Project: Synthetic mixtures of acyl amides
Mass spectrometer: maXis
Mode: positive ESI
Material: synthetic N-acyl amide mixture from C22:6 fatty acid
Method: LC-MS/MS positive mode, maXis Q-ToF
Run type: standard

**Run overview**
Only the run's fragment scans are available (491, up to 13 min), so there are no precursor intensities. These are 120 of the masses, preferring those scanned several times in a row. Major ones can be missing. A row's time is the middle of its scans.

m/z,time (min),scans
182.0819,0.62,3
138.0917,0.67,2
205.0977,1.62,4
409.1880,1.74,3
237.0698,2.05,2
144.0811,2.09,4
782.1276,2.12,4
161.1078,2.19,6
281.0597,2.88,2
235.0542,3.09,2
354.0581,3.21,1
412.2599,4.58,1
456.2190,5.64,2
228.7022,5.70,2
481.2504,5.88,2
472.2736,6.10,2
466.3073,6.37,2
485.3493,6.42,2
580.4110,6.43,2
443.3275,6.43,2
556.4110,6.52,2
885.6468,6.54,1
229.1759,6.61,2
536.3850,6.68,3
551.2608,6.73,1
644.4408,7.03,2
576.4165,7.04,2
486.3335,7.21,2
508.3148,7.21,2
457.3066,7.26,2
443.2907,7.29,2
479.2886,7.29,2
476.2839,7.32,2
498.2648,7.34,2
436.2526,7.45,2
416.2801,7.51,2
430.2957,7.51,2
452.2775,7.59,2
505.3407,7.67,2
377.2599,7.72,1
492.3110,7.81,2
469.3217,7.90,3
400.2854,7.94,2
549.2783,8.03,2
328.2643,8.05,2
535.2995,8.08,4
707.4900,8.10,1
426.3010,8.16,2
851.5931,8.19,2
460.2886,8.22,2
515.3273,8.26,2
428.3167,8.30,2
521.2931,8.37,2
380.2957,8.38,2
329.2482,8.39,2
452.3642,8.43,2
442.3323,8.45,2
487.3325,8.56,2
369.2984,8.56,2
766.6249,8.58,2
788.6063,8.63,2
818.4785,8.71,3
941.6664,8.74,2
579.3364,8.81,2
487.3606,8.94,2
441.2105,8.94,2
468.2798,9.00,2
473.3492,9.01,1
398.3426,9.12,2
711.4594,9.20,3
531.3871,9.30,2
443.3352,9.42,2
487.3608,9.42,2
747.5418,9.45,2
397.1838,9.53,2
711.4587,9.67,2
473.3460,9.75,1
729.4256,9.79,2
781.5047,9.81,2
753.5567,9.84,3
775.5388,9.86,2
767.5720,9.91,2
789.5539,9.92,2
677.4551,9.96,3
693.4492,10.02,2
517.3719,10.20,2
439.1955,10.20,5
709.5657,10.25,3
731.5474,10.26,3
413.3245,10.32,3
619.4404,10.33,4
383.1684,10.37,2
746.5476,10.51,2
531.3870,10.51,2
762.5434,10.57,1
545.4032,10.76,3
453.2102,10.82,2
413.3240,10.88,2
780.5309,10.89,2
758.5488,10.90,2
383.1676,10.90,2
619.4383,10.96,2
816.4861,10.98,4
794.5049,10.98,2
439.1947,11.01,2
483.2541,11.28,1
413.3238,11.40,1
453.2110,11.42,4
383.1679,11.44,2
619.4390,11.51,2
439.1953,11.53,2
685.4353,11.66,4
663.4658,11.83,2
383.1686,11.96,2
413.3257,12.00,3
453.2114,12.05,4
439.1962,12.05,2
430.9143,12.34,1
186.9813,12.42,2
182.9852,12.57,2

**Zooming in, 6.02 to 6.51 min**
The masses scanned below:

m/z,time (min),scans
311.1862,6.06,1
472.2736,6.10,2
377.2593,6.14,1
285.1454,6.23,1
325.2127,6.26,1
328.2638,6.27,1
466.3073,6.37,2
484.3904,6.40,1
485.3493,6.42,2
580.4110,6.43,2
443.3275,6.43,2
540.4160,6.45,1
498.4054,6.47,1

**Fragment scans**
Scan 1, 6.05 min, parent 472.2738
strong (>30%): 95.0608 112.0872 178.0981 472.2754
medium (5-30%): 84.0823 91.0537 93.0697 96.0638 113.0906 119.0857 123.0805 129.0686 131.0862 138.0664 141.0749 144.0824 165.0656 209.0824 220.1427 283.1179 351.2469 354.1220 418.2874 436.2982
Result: Precursor loses HCl to 436.2982. Small ions: 138.0664 C6H8N3O+, 131.0862 C10H11+, 123.0805 C8H11O+, 119.0857 C9H11+, 112.0872 C5H10N3+, 95.0608 C5H7N2+, 93.0697 C7H9+, 91.0537 C7H7+.

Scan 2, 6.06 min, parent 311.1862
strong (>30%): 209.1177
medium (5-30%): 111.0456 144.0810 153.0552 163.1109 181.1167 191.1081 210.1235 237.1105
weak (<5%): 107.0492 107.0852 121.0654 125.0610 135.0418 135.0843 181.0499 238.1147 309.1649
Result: Ion formula probably C17H27O5+. This spectrum alone may not be enough to confirm it.
Peak formulas, by exact mass:
209.1177 = C12H17O3+
153.0552 = C8H9O3+
121.0654 = C8H9O+
107.0852 = C8H11+
107.0492 = C7H7O+

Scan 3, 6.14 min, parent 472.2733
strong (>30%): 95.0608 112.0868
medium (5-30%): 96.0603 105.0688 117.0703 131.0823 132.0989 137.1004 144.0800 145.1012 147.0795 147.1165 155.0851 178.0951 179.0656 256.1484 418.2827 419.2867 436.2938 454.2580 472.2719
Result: Small ions: 155.0851 C12H11+, 147.1165 C11H15+, 145.1012 C11H13+, 117.0703 C9H9+, 112.0868 C5H10N3+, 95.0608 C5H7N2+.

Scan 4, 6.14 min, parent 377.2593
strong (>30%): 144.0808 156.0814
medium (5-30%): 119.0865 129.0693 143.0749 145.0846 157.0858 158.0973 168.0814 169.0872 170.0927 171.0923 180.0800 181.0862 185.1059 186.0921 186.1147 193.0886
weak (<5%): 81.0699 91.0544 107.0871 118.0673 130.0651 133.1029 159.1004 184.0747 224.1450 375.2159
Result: Ion C25H33N2O+, likely [M+H]+ of C25H32N2O; structure open. Class: Steroids and steroid derivatives.
Possible structures for C25H32N2O [M+H]+ (probability):
CN1CCC2(C)C(=CC1=O)CCC1C2CCC2(C)C(c3cccnc3)=CCC12 (0.22)
CC12CCC3C(CCC45CC4NC(=O)CCC35C)C1CC=C2c1cccnc1 (0.08)
CC1=C2CCC3C4CC=C(c5cccnc5)C4(C)CCC3C2(C)CCC1=NO (0.08)
CC12CCC3C(CCC45CC4C(=NO)CCC35C)C1CC=C2c1cccnc1 (0.04)
CN1C(=O)CCCC2(C)C1=CCC1C3CC=C(c4cccnc4)C3(C)CCC12 (0.04)
none of these (0.54)
Peak formulas, by exact mass:
186.1147 = C12H14N2+•
186.0921 = C12H12NO+
171.0923 = C11H11N2+
168.0814 = C12H10N+
158.0973 = C11H12N+
156.0814 = C11H10N+
144.0808 = C10H10N+
130.0651 = C9H8N+
129.0693 = C10H9+
119.0865 = C9H11+

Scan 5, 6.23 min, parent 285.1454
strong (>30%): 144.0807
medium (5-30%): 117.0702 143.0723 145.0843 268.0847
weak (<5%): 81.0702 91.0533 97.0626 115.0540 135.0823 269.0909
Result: Ion formula probably C14H17N6O+.
Peak formulas, by exact mass:
144.0807 = C10H10N+
143.0723 = C10H9N+•
117.0702 = C9H9+

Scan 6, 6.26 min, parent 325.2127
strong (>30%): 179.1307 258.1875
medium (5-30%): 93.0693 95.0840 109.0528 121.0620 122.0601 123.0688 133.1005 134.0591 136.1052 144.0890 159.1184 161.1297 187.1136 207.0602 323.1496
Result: Small ions: 122.0601 C7H8NO+, 93.0693 C7H9+.

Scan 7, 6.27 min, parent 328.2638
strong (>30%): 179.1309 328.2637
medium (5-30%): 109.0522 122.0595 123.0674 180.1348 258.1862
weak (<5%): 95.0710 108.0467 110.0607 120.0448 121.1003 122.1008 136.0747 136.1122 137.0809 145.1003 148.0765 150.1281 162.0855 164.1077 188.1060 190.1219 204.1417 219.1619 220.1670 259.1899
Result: Ion formula probably C22H34NO+.
Peak formulas, by exact mass:
328.2637 = C22H34NO+ (precursor)
258.1862 = C17H24NO+ (loss of C5H10)
190.1219 = C12H16NO+
179.1309 = C11H17NO+•
148.0765 = C9H10NO+
136.1122 = C9H14N+
123.0674 = C7H9NO+•
122.0595 = C7H8NO+
120.0448 = C7H6NO+
110.0607 = C6H8NO+
109.0522 = C6H7NO+•

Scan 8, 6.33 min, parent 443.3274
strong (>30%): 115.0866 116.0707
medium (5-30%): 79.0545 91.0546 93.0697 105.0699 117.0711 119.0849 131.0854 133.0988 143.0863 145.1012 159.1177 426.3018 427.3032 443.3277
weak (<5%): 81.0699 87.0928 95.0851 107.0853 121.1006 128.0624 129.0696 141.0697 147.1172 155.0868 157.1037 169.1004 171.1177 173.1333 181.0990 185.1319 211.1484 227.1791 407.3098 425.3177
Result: C27H42N2O3, seen as [M+H]+: FA 22:6 amide of ornithine. Double-bond position and branching are not determined.
Peak formulas, by exact mass:
443.3277 = C27H43N2O3+ (precursor)
426.3018 = C27H40NO3+ (loss of NH3)
227.1791 = C17H23+
211.1484 = C16H19+
185.1319 = C14H17+
173.1333 = C13H17+
171.1177 = C13H15+
159.1177 = C12H15+
147.1172 = C11H15+
145.1012 = C11H13+
143.0863 = C11H11+
141.0697 = C11H9+
131.0854 = C10H11+
129.0696 = C10H9+
121.1006 = C9H13+
119.0849 = C9H11+
116.0707 = C5H10NO2+
115.0866 = C5H11N2O+
107.0853 = C8H11+
105.0699 = C8H9+
95.0851 = C7H11+
93.0697 = C7H9+
91.0546 = C7H7+
81.0699 = C6H9+
79.0545 = C6H7+

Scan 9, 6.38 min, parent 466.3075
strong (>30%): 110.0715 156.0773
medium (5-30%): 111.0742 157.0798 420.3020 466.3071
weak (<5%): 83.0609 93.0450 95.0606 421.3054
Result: C28H39N3O3, seen as [M+H]+: *NC(Cc1ncc[nH]1)C(=O)O with * = one 22:6 acyl chain. Double-bond position and branching are not determined.
Peak formulas, by exact mass:
466.3071 = C28H40N3O3+ (precursor)
420.3020 = C27H38N3O+ (loss of CH2O2)
156.0773 = C6H10N3O2+
110.0715 = C5H8N3+
95.0606 = C5H7N2+
93.0450 = C5H5N2+
83.0609 = C4H7N2+

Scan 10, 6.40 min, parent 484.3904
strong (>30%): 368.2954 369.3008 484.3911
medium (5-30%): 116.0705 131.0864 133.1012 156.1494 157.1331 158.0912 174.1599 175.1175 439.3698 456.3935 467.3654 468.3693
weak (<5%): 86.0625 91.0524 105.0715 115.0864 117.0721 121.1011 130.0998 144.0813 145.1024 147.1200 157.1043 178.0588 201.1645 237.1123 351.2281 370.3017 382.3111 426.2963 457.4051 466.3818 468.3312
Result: Ion C30H50N3O2+, likely [M+H]+ of C30H49N3O2; structure open.
Possible structures for C30H49N3O2 [M+H]+ (probability):
CCC=CCC=CCC=CCC=CCC=CCC=CCCC(=O)NCCCNCCCCNC=O (in silico) (0.13)
CCC=CCC=CCC=CCC=CCC=CCC=CCCC(=O)NCCCCNCCCNC=O (in silico) (0.09)
none of these (0.78)
Peak formulas, by exact mass:
484.3911 = C30H50N3O2+ (precursor)
467.3654 = C30H47N2O2+ (loss of NH3)
466.3818 = C30H48N3O+ (loss of H2O)
456.3935 = C29H50N3O+ (loss of CO)
439.3698 = C29H47N2O+ (loss of CH3NO)
368.2954 = C25H38NO+
174.1599 = C8H20N3O+
157.1331 = C8H17N2O+
156.1494 = C8H18N3+
133.1012 = C10H13+
131.0864 = C10H11+
116.0705 = C5H10NO2+

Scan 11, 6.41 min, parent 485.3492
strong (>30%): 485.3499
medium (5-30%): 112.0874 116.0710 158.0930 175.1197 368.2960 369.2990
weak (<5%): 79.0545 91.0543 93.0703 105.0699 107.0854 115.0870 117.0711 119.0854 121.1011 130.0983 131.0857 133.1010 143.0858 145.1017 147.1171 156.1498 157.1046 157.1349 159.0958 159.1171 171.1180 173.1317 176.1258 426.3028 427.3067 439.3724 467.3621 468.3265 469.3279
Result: Lipid FA 22:6 amide of arginine (C28H44N4O3, [M+H]+), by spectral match.
Peak formulas, by exact mass:
485.3499 = C28H45N4O3+ (precursor)
426.3028 = C27H40NO3+ (loss of CH5N3)
368.2960 = C25H38NO+
175.1197 = C6H15N4O2+
171.1180 = C13H15+
159.1171 = C12H15+
158.0930 = C6H12N3O2+
147.1171 = C11H15+
145.1017 = C11H13+
143.0858 = C11H11+
133.1010 = C10H13+
131.0857 = C10H11+
130.0983 = C5H12N3O+
121.1011 = C9H13+
119.0854 = C9H11+
116.0710 = C5H10NO2+
115.0870 = C5H11N2O+
112.0874 = C5H10N3+
107.0854 = C8H11+
105.0699 = C8H9+
93.0703 = C7H9+
91.0543 = C7H7+
79.0545 = C6H7+

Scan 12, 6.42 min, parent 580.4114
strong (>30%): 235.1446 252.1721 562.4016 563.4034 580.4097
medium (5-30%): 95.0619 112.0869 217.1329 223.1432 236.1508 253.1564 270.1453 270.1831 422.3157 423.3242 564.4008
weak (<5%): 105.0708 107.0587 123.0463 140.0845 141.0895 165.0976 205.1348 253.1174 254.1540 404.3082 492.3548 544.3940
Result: Precursor loses H2O to 562.4016. Small ions: 112.0869 C5H10N3+.

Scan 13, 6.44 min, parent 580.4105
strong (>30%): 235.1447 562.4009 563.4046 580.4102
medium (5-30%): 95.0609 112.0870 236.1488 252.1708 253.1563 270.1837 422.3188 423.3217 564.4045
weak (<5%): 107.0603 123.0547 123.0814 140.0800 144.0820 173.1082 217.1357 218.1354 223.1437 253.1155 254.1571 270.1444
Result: Precursor loses H2O to 562.4009. Small ions: 112.0870 C5H10N3+, 95.0609 C5H7N2+.

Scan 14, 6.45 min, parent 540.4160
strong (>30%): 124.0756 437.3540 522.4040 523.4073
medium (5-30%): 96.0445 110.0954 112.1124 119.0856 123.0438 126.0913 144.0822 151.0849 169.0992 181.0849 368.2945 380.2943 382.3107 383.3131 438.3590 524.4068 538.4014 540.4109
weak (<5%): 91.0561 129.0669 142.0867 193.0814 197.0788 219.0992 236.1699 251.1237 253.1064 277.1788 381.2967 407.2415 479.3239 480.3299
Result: Ion formula probably C33H54N3O3+.
Peak formulas, by exact mass:
540.4109 = C33H54N3O3+ (precursor)
522.4040 = C33H52N3O2+ (loss of H2O)
437.3540 = C29H45N2O+
382.3107 = C26H40NO+
380.2943 = C26H38NO+
368.2945 = C25H38NO+
142.0867 = C7H12NO2+
126.0913 = C7H12NO+
124.0756 = C7H10NO+
119.0856 = C9H11+
112.1124 = C7H14N+
96.0445 = C5H6NO+

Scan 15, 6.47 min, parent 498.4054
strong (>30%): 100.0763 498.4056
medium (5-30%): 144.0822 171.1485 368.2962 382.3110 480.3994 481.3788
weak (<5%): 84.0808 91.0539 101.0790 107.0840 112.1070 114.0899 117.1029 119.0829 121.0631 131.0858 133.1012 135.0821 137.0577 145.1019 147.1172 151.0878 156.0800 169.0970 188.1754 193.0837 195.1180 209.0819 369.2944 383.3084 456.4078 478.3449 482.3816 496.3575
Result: Precursor loses NH3 to 481.3788. Small ions: 145.1019 C11H13+, 131.0858 C10H11+, 100.0763 C5H10NO+, 84.0808 C5H10N+.

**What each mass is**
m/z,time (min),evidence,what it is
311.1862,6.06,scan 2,tentatively C17H27O5+
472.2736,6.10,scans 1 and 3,not assigned
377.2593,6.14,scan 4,probably C25H32N2O [M+H]+
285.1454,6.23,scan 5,tentatively C14H17N6O+
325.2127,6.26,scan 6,not assigned
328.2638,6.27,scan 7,tentatively C22H34NO+
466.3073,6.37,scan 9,probably C28H39N3O3 [M+H]+
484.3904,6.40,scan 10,probably C30H49N3O2 [M+H]+
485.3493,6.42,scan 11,"putatively FA 22:6 amide of arginine, C28H44N4O3 [M+H]+"
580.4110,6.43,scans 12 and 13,not assigned
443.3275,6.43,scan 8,"putatively FA 22:6 amide of ornithine, C27H42N2O3 [M+H]+"
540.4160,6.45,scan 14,tentatively C33H54N3O3+
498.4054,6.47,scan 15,not assigned